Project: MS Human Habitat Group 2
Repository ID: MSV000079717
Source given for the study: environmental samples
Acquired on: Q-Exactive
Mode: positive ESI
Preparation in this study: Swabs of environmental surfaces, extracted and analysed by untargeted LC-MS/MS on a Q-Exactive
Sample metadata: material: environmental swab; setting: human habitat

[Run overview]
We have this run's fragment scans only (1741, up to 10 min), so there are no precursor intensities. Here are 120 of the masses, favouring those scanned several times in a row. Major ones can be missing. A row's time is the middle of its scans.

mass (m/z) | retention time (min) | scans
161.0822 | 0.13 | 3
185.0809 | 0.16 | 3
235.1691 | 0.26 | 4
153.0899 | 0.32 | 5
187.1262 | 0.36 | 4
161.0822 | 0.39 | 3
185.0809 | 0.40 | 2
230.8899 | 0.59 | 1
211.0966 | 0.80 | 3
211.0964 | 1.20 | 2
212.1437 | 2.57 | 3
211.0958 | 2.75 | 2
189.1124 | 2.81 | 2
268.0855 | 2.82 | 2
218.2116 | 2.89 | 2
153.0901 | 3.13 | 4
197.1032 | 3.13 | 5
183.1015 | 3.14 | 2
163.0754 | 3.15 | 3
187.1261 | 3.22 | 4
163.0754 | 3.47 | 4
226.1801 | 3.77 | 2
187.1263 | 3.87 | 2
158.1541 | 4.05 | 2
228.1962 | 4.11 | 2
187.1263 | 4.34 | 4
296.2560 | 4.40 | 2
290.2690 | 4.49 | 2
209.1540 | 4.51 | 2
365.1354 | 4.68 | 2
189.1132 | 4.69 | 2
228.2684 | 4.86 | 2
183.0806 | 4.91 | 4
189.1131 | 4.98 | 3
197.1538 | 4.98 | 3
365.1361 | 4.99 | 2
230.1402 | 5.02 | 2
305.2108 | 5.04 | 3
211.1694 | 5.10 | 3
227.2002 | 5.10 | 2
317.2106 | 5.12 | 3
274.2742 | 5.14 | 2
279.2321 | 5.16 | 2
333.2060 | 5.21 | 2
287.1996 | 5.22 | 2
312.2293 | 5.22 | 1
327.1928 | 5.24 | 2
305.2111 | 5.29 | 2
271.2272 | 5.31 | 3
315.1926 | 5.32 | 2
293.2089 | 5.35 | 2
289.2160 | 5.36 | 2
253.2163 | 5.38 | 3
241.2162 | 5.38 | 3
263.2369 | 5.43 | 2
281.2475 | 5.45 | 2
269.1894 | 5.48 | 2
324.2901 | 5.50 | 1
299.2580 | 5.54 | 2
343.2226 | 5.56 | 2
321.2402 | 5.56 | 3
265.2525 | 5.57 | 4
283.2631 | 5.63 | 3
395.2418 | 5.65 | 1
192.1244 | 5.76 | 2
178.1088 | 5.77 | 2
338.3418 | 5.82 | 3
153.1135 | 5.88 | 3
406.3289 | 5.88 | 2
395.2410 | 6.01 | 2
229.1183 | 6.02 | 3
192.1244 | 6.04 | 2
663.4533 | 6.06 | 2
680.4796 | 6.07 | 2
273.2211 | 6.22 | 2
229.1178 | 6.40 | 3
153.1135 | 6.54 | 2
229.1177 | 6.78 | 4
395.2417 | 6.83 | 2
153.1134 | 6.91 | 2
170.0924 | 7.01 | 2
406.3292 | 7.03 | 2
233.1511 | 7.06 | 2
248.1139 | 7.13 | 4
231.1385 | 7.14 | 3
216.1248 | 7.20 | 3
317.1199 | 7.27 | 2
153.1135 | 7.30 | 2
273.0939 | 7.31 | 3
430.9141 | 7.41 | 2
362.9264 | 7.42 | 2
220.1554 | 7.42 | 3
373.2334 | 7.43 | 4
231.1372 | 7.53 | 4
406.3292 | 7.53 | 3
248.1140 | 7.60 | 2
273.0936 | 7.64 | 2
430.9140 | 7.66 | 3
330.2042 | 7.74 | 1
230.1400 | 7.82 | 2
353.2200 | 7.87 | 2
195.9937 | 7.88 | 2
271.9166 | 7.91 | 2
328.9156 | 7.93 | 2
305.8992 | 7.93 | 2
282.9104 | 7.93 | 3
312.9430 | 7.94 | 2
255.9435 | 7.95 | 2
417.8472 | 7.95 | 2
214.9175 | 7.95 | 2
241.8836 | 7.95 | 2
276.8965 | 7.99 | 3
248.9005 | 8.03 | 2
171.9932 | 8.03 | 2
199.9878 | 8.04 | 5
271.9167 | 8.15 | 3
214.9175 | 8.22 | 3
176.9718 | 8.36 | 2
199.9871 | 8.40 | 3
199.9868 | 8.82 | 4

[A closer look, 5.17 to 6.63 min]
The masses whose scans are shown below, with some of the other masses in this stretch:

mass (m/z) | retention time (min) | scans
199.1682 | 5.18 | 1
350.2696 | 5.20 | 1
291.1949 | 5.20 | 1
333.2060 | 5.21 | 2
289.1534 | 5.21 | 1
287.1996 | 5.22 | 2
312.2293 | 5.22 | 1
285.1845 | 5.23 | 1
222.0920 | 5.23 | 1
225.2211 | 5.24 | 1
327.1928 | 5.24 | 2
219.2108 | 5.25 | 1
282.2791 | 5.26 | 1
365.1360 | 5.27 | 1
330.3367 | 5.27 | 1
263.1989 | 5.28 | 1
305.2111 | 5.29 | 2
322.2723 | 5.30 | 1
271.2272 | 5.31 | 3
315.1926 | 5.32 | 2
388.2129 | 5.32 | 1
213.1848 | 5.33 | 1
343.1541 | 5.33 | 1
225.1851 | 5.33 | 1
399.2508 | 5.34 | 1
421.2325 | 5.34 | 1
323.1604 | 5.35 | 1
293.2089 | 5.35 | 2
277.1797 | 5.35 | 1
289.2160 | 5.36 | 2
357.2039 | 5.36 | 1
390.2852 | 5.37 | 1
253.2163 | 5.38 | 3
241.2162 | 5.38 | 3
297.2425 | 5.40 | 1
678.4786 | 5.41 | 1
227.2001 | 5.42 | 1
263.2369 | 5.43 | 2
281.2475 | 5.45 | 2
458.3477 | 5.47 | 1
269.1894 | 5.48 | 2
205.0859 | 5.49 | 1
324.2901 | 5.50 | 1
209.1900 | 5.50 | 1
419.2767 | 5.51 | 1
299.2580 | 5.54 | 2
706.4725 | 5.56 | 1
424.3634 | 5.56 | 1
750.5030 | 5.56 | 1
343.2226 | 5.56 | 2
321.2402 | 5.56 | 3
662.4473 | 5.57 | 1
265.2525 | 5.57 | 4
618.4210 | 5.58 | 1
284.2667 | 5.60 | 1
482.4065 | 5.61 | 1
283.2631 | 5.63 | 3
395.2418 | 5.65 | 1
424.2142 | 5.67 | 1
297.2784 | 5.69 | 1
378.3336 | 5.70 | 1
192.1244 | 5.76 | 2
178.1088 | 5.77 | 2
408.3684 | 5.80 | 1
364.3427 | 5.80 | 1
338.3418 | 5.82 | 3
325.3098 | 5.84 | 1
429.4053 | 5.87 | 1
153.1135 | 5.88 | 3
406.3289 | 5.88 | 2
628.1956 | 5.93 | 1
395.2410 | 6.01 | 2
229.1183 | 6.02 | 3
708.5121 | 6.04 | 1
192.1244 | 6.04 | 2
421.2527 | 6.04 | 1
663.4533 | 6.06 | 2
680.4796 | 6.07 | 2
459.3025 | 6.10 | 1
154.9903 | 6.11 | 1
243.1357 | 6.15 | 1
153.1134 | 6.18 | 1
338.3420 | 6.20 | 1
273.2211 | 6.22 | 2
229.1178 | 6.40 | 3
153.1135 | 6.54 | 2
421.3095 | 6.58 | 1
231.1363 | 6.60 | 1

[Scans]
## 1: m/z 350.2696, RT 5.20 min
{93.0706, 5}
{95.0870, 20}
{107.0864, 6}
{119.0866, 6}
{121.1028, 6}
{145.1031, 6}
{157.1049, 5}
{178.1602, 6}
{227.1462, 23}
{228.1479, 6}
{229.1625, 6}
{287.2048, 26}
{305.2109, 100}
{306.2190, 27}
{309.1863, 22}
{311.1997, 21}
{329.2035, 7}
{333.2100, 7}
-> The ion is C21H36NO3+. A better scan would help confirm this.
Assigned peaks:
- 306.2190: C19H30O3+•
- 305.2109: C19H29O3+ (loss of C2H7N)
- 178.1602: C12H20N+
- 119.0866: C9H11+
- 107.0864: C8H11+
- 93.0706: C7H9+

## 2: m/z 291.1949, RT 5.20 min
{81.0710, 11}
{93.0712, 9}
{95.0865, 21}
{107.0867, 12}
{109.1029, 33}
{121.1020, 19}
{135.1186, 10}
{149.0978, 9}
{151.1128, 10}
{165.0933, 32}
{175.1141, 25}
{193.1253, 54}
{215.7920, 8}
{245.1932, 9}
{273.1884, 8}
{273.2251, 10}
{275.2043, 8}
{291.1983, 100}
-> Best ion formula, uncertain: C18H27O3+. A better scan would help confirm this.

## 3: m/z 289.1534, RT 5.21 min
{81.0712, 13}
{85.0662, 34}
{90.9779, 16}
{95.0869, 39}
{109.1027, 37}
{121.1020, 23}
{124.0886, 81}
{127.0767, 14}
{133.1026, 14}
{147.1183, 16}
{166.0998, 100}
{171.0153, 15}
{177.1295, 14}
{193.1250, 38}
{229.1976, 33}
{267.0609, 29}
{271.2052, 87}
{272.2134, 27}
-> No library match. Formula: undetermined. Fragments with one fitting formula: 121.1020 C9H13+.

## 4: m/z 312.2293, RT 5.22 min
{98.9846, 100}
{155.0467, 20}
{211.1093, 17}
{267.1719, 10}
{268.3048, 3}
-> C16H35KNO2+; most likely C16H35NO2 as [M+K]+. No structure assigned. This ion alone may not settle the call.
Assigned peaks:
- 267.1719: C14H28KO2+ (loss of C2H7N)
- 155.0467: C6H12KO2+
- 98.9846: C2H4KO2+

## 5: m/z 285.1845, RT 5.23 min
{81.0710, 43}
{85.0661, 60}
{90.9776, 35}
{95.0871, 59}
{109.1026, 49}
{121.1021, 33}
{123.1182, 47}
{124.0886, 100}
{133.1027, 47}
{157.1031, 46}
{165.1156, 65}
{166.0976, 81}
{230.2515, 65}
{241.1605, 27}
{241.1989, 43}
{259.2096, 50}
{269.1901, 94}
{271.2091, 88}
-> Best ion formula, uncertain: C19H25O2+. Possibly formed in the source.

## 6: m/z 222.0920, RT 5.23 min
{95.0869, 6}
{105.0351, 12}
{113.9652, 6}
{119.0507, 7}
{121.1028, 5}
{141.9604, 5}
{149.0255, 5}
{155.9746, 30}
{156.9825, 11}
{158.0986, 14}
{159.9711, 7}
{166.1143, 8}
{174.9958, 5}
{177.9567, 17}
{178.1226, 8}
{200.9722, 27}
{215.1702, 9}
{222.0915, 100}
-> Reads as iron adduct ion (FeC8H22O3+).

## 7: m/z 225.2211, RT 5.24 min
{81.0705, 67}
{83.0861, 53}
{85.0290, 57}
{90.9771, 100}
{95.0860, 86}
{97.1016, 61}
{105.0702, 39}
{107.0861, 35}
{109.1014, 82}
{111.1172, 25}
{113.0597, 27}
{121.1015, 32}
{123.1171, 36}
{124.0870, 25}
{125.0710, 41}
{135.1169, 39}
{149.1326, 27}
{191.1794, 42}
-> Best ion formula, uncertain: C15H29O+.
Assigned peaks:
- 191.1794: C14H23+
- 123.1171: C9H15+
- 121.1015: C9H13+
- 111.1172: C8H15+
- 109.1014: C8H13+
- 107.0861: C8H11+
- 97.1016: C7H13+
- 95.0860: C7H11+
- 83.0861: C6H11+
- 81.0705: C6H9+

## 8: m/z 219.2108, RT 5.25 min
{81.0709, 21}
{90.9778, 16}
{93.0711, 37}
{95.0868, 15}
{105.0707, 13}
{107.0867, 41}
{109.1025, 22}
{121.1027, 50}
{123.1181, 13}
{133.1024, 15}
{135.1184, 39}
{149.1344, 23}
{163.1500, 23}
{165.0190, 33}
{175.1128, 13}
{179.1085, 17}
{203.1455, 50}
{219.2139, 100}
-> Best ion formula, uncertain: C16H27+. The call may need more than this one scan.

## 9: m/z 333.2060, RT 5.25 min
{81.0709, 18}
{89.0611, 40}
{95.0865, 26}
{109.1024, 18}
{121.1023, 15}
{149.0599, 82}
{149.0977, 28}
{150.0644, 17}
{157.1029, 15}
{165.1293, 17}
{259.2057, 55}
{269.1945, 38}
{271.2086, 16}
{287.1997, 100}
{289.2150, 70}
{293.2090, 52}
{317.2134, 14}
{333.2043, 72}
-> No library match. Formula: undetermined. Mass differences fit C2H2O3 to 259.2057. Fragments with one fitting formula: 121.1023 C9H13+, 95.0865 C7H11+, 81.0709 C6H9+.

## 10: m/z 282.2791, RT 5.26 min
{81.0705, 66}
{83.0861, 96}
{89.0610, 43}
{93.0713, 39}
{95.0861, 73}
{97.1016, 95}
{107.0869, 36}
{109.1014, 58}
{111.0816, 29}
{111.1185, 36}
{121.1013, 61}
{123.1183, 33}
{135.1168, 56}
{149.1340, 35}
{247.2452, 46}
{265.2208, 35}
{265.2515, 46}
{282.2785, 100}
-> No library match. Formula: undetermined. Fragments with one fitting formula: 111.0816 C7H11O+, 109.1014 C8H13+, 97.1016 C7H13+, 95.0861 C7H11+, 83.0861 C6H11+, 81.0705 C6H9+.

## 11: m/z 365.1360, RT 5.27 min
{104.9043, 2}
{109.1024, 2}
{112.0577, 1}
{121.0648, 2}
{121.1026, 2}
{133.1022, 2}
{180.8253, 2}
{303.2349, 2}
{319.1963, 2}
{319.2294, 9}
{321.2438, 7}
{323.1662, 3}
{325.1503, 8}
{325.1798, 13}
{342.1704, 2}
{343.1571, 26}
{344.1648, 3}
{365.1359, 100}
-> The ion is C20H22NaO5+. This ion alone may not settle the call.

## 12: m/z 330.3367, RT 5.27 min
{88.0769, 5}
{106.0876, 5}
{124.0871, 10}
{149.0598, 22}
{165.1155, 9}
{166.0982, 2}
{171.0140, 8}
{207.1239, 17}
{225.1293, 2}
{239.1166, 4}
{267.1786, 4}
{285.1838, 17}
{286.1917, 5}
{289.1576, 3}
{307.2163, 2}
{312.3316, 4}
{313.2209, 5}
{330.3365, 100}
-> Best ion formula, uncertain: C20H44NO2+. The call may need more than this one scan.

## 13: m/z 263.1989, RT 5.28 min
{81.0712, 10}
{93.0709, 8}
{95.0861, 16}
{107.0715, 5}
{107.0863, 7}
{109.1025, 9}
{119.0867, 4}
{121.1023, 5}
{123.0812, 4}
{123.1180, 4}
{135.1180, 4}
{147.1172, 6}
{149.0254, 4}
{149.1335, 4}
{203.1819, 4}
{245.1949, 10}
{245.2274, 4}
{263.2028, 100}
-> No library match. Formula: undetermined. Fragments with one fitting formula: 123.1180 C9H15+, 95.0861 C7H11+.

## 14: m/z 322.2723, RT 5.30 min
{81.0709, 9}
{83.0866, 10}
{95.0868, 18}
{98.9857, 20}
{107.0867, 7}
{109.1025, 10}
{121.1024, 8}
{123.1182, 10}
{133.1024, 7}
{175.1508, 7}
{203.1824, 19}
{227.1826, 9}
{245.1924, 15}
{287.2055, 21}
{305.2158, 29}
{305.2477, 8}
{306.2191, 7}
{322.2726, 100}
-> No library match. Formula: undetermined. Mass differences fit NH3 to 305.2477. Fragments with one fitting formula: 121.1024 C9H13+, 107.0867 C8H11+, 83.0866 C6H11+, 81.0709 C6H9+.

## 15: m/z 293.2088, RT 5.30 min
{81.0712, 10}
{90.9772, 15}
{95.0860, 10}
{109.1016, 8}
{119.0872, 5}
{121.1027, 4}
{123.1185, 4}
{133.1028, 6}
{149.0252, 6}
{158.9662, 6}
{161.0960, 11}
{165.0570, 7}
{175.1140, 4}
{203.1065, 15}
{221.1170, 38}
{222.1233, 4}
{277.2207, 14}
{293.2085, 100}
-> Best ion formula, uncertain: C16H30NaO3+. This ion alone may not settle the call.

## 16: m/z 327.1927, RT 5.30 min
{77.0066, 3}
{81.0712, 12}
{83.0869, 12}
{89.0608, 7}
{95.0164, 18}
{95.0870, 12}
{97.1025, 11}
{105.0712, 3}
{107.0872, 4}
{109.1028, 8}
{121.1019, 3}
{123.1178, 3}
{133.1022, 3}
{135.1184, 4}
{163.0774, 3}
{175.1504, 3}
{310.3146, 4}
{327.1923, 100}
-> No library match. Formula: undetermined. Fragments with one fitting formula: 133.1022 C10H13+, 123.1178 C9H15+, 121.1019 C9H13+, 89.0608 C4H9O2+. Often a marker: 89.0608 (polyethylene glycol unit); isomers are possible.

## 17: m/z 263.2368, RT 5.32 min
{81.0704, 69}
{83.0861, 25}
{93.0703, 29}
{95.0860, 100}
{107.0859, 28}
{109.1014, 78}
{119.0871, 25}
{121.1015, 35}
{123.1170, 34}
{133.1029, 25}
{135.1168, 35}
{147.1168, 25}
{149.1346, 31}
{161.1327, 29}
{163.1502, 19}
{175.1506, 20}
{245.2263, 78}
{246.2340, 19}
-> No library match. Ranked ion formulas (unconfirmed): C18H31O+, score 0.97. Under C18H31O+: peaks explained: 245.2263 C18H29+, 161.1327 C12H17+, 147.1168 C11H15+, 135.1168 C10H15+, 123.1170 C9H15+, 121.1015 C9H13+, 109.1014 C8H13+, 107.0859 C8H11+, 95.0860 C7H11+, 93.0703 C7H9+, 83.0861 C6H11+, 81.0704 C6H9+. Mass differences fit H2O to 245.2263.

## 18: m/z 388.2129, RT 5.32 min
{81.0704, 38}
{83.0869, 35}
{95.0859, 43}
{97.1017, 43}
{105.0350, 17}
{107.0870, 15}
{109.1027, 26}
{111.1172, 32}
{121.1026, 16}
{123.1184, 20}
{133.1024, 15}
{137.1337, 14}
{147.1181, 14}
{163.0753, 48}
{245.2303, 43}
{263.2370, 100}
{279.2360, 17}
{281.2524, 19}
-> The ion is C22H30NO5+. A better scan would help confirm this.

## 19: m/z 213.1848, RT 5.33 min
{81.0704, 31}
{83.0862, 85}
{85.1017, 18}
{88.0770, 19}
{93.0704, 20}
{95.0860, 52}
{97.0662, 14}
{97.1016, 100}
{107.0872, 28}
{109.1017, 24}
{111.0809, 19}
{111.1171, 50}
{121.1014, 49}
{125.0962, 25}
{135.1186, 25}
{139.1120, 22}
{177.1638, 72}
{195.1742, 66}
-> [M+H]+ of C13H24O2; a weak lead is delta-Tridecalactone, CCCCCCCCC1CCCC(=O)O1 or something close to it. Likely class: Lactones.
Assigned peaks:
- 195.1742: C13H23O+ (loss of H2O)
- 177.1638: C13H21+ (loss of 2 H2O)
- 139.1120: C9H15O+ (loss of C4H10O)
- 125.0962: C8H13O+ (loss of C5H12O)
- 111.1171: C8H15+
- 111.0809: C7H11O+
- 109.1017: C8H13+
- 97.1016: C7H13+
- 95.0860: C7H11+
- 93.0704: C7H9+
- 85.1017: C6H13+
- 83.0862: C6H11+
- 81.0704: C6H9+

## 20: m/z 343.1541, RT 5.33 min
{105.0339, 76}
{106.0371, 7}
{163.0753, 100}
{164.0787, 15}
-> [M+H]+ of C20H22O5; best candidate, uncertain: Di(propylene glycol) dibenzoate, CC(COCC(C)OC(=O)c1ccccc1)OC(=O)c1ccccc1. Likely class: Benzene and substituted derivatives.
Ranked candidates for C20H22O5 [M+H]+:
- 61% Di(propylene glycol) dibenzoate, CC(COCC(C)OC(=O)c1ccccc1)OC(=O)c1ccccc1
- 11% 2-(2-benzoyloxypropoxy)propyl benzoate, CC(COC(=O)c1ccccc1)OCC(C)OC(=O)c1ccccc1
- 10% 3-(3-benzoyloxypropoxy)propyl benzoate, O=C(OCCCOCCCOC(=O)c1ccccc1)c1ccccc1
- 9% 2-(1-benzoyloxypropan-2-yloxy)propyl benzoate, CC(COC(=O)c1ccccc1)OC(C)COC(=O)c1ccccc1
- 9% other
Assigned peaks:
- 163.0753: C10H11O2+
- 105.0339: C7H5O+

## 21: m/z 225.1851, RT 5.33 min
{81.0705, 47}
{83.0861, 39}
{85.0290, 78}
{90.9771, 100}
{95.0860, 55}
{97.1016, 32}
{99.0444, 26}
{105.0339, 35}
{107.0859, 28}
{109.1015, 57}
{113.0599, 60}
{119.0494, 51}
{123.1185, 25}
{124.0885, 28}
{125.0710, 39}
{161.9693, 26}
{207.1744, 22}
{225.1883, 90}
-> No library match. Formula: undetermined. Mass differences fit H2O to 207.1744. Fragments with one fitting formula: 109.1015 C8H13+, 107.0859 C8H11+, 99.0444 C5H7O2+, 97.1016 C7H13+, 95.0860 C7H11+, 85.0290 C4H5O2+, 83.0861 C6H11+, 81.0705 C6H9+.

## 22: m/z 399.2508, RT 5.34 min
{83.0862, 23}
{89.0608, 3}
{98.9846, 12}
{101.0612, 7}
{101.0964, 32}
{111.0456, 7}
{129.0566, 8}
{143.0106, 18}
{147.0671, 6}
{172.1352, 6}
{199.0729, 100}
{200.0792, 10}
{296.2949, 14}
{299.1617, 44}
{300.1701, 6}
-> Level 3: C18H39O7P | [M+H]+ | Tri(butoxyethyl)phosphate or isomer | CCCCOCCOP(=O)(OCCOCCCC)OCCOCCCC. Belongs to Organic acids and derivatives > Organic phosphoric acids and derivatives.
Assigned peaks:
- 299.1617: C12H28O6P+
- 199.0729: C6H16O5P+
- 143.0106: C2H8O5P+
- 101.0964: C6H13O+
- 98.9846: H4O4P+
- 83.0862: C6H11+

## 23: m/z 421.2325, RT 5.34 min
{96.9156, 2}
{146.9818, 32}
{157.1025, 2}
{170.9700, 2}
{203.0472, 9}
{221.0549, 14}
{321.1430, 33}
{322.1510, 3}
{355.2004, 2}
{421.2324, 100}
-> Appears at about the same time as scan 22, and together they fit one molecule, C18H39O7P, as [M+H]+ there and [M+Na]+ here. That would make the ion C18H39NaO7P+.
Ranked candidates for C18H39O7P [M+Na]+:
- 17% Tri(butoxyethyl)phosphate, CCCCOCCOP(=O)(OCCOCCCC)OCCOCCCC
- 83% other
Assigned peaks:
- 421.2324: C18H39NaO7P+ (precursor)
- 221.0549: C6H15NaO5P+
- 157.1025: C12H13+
- 146.9818: C2H5NaO4P+

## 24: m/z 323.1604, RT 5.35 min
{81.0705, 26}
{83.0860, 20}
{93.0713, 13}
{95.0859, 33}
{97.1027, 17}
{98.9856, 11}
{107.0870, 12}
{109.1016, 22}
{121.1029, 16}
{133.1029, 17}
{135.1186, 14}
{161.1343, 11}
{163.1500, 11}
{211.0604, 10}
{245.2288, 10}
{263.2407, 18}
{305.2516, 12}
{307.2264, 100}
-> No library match. Formula: undetermined. Fragments with one fitting formula: 109.1016 C8H13+, 95.0859 C7H11+, 83.0860 C6H11+, 81.0705 C6H9+.

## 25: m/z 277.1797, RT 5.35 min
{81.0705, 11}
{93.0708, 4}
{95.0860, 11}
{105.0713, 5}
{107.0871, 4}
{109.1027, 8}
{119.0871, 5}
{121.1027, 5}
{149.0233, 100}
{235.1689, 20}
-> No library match. Ranked ion formulas (unconfirmed): C17H25O3+, score 0.47. Fragments with one fitting formula: 95.0860 C7H11+, 81.0705 C6H9+.

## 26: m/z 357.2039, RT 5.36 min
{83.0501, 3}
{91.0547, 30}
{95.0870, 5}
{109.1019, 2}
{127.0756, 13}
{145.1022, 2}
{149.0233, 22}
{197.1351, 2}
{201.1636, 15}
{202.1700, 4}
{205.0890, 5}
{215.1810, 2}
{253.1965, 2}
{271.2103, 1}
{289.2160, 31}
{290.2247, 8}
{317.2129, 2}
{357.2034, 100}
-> Best ion formula, uncertain: C20H30NaO4+. This ion alone may not settle the call.
Assigned peaks:
- 357.2034: C20H30NaO4+ (precursor)
- 317.2129: C20H29O3+ (loss of HNaO)
- 290.2247: C19H30O2+•
- 253.1965: C19H25+
- 215.1810: C16H23+
- 201.1636: C15H21+
- 149.0233: C8H5O3+
- 145.1022: C11H13+
- 127.0756: C7H11O2+
- 109.1019: C8H13+
- 91.0547: C7H7+
- 83.0501: C5H7O+

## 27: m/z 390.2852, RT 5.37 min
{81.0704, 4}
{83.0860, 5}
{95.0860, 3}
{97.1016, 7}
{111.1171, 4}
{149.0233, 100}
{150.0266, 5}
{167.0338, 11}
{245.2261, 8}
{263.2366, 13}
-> Best ion formula, uncertain: C20H40NO6+. This ion alone may not settle the call.
Assigned peaks:
- 167.0338: C8H7O4+
- 149.0233: C8H5O3+
- 111.1171: C8H15+
- 97.1016: C7H13+
- 83.0860: C6H11+

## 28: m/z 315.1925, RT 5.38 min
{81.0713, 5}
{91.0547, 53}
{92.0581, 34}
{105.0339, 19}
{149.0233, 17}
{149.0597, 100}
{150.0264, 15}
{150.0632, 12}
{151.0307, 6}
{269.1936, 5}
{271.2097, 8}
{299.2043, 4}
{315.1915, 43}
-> Best ion formula, uncertain: C18H28NaO3+. This ion alone may not settle the call.
Assigned peaks:
- 315.1915: C18H28NaO3+ (precursor)
- 149.0597: C9H9O2+
- 105.0339: C7H5O+
- 91.0547: C7H7+

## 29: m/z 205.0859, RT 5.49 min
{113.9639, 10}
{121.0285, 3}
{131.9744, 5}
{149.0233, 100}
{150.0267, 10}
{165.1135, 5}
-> Best ion formula, uncertain: C12H13O3+. The call may need more than this one scan.
Ranked candidates for C12H14O4 [M+H-H2O]+:
- 30% Monobutyl phthalate, CCCCOC(=O)c1ccccc1C(=O)O
- 70% other
Assigned peaks:
- 149.0233: C8H5O3+ (loss of C4H8)

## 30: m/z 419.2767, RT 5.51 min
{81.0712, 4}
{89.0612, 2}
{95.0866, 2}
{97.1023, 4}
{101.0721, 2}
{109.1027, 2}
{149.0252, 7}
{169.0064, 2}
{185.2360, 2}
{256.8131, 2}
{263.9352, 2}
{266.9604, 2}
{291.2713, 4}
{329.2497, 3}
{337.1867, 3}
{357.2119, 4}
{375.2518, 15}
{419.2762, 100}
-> The ion is C23H40NaO5+. This ion alone may not settle the call.

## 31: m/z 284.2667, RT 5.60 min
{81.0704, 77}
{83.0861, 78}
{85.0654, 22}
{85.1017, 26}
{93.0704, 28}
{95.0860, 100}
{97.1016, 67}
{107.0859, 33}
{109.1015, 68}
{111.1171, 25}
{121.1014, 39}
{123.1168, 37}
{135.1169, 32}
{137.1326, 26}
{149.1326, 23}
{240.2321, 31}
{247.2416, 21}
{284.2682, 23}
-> Best ion formula, uncertain: C18H35O2+. The selected precursor is its M+1 isotope peak.

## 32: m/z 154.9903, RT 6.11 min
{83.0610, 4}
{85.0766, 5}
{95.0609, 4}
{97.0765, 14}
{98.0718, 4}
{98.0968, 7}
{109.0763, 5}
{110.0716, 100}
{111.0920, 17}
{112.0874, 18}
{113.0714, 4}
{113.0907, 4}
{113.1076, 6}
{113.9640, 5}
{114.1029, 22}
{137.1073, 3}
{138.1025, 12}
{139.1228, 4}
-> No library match. Formula: undetermined.

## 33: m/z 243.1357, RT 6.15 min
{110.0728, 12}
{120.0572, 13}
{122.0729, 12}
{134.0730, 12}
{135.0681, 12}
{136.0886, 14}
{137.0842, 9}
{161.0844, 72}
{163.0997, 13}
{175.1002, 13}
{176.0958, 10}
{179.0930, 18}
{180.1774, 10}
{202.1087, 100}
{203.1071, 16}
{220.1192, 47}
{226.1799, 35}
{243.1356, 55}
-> The ion is C12H15N6+. This ion alone may not settle the call. Some main peaks are unassigned, so the spectrum may be mixed.

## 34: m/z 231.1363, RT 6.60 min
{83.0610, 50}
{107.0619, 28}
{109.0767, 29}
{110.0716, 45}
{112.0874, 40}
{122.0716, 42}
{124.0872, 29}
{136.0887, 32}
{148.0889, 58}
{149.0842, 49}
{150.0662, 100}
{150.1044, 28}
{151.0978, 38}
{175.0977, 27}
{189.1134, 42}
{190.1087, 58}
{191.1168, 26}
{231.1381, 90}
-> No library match. Formula: undetermined. Fragments with one fitting formula: 124.0872 C6H10N3+, 122.0716 C6H8N3+, 112.0874 C5H10N3+, 110.0716 C5H8N3+, 109.0767 C6H9N2+, 83.0610 C4H7N2+. Often a marker: 110.0716 (histidine immonium); isomers are possible.

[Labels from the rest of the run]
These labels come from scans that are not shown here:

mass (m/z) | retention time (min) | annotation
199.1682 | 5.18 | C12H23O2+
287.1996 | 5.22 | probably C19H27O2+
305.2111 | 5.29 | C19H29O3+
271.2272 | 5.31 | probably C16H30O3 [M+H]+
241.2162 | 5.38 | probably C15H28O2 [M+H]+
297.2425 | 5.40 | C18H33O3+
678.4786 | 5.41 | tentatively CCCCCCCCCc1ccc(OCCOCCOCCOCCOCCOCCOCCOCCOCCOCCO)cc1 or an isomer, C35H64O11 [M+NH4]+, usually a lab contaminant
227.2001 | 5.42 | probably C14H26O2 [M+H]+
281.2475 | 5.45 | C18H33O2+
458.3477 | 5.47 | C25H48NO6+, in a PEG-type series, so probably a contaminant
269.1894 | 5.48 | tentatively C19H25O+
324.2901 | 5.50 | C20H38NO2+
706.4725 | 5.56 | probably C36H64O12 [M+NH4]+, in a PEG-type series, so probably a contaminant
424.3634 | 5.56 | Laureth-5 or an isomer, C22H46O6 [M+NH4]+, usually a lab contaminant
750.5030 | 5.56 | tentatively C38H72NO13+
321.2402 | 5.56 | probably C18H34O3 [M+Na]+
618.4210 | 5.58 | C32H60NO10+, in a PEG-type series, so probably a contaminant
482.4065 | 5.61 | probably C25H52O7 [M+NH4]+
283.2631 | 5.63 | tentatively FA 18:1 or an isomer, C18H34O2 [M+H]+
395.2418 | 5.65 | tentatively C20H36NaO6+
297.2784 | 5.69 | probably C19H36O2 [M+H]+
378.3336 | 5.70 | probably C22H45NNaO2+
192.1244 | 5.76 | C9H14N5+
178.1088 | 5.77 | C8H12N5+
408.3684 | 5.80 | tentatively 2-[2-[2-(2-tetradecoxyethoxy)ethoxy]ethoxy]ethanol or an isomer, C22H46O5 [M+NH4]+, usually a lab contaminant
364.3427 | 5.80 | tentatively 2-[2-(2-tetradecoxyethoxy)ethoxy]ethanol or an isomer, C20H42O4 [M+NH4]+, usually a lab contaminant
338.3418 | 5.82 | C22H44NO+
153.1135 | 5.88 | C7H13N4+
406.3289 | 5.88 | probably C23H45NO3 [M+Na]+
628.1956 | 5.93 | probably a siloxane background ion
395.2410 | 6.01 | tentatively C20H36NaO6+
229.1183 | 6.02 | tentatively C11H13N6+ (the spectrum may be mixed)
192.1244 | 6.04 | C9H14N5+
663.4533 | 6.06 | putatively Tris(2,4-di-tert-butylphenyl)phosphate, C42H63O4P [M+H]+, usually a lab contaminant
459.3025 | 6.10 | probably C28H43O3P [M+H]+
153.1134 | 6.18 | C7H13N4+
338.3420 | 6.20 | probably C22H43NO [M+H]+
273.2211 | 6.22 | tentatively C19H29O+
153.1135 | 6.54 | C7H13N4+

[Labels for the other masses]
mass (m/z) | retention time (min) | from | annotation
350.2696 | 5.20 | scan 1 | probably C21H36NO3+
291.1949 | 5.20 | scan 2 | tentatively C18H27O3+
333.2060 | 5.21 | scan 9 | not assigned
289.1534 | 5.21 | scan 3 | not assigned
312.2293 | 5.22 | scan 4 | probably C16H35NO2 [M+K]+
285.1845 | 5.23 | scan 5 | tentatively C19H25O2+
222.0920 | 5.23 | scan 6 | probably an iron adduct ion
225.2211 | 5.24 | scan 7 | tentatively C15H29O+
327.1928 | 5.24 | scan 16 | not assigned
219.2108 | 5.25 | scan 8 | tentatively C16H27+
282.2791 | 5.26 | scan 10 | not assigned
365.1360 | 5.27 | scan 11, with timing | probably [M+Na]+ of the molecule that gives 343.1541 (tentatively Di(propylene glycol) dibenzoate), usually a lab contaminant
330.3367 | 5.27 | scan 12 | tentatively C20H44NO2+
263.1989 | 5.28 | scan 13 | not assigned
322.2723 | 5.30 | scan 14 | not assigned
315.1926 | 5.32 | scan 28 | tentatively C18H28NaO3+
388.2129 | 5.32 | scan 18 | probably C22H30NO5+
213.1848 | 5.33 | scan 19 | tentatively delta-Tridecalactone or an isomer, C13H24O2 [M+H]+
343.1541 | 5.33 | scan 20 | tentatively Di(propylene glycol) dibenzoate, C20H22O5 [M+H]+, usually a lab contaminant
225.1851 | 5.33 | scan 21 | not assigned
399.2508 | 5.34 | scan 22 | tentatively Tri(butoxyethyl)phosphate or an isomer, C18H39O7P [M+H]+, usually a lab contaminant
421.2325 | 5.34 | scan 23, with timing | probably [M+Na]+ of the molecule that gives 399.2508 (tentatively Tri(butoxyethyl)phosphate or an isomer), usually a lab contaminant
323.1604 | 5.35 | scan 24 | not assigned
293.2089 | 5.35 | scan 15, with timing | probably [M+Na]+ of the molecule that gives 271.2272 (C16H30O3)
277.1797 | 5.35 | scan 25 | not assigned
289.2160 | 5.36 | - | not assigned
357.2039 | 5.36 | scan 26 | tentatively C20H30NaO4+
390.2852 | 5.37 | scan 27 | tentatively C20H40NO6+
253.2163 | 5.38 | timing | probably [M+H-H2O]+ of the molecule that gives 271.2272 (C16H30O3)
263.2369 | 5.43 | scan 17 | not assigned
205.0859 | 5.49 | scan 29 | tentatively C12H13O3+
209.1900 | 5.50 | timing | probably [M+H-H2O]+ of the molecule that gives 227.2001 (C14H26O2)
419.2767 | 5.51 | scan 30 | probably C23H40NaO5+
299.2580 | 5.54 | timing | probably [M+H]+ of the molecule that gives 321.2402 (C18H34O3)
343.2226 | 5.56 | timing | probably [M+2Na-H]+ of the molecule that gives 321.2402 (C18H34O3)
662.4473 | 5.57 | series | probably a PEG-type polymer or detergent, in a series 44.026 Da apart in neutral mass
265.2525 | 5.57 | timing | probably [M+H-H2O]+ of the molecule that gives 283.2631 (tentatively FA 18:1 or an isomer)
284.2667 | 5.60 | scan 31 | perhaps an isotope peak of C18H35O2+
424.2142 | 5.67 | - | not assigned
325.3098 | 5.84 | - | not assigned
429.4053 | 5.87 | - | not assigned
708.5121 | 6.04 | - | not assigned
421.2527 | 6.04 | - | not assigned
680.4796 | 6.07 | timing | probably [M+NH4]+ of the molecule that gives 663.4533 (putatively Tris(2,4-di-tert-butylphenyl)phosphate), usually a lab contaminant
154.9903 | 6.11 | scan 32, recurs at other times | not assigned (perhaps background, or a peak's tail)
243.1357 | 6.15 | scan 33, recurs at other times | probably C12H15N6+ (the spectrum may be mixed) (perhaps background, or a peak's tail)
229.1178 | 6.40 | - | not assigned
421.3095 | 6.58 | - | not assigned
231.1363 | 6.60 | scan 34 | not assigned

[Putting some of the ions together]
- At 5.31 min, 3 masses probably come from one molecule, C16H30O3: 271.2272 [M+H]+, 293.2089 [M+Na]+ and 253.2163 [M+H-H2O]+.
- At 5.33 min, 2 masses probably come from one molecule, tentatively Di(propylene glycol) dibenzoate (C20H22O5), usually a lab contaminant: 343.1541 [M+H]+ and 365.1360 [M+Na]+.
- At 5.34 min, 2 masses probably come from one molecule, tentatively Tri(butoxyethyl)phosphate or an isomer (C18H39O7P), usually a lab contaminant: 399.2508 [M+H]+ and 421.2325 [M+Na]+.
- At 5.42 min, 2 masses probably come from one molecule, C14H26O2: 227.2001 [M+H]+ and 209.1900 [M+H-H2O]+.
- At 5.56 min, 3 masses probably come from one molecule, C18H34O3: 321.2402 [M+Na]+, 299.2580 [M+H]+ and 343.2226 [M+2Na-H]+.
- At 5.63 min, 2 masses probably come from one molecule, tentatively FA 18:1 or an isomer (C18H34O2): 283.2631 [M+H]+ and 265.2525 [M+H-H2O]+.
- At 6.06 min, 2 masses probably come from one molecule, putatively Tris(2,4-di-tert-butylphenyl)phosphate (C42H63O4P), usually a lab contaminant: 663.4533 [M+H]+ and 680.4796 [M+NH4]+.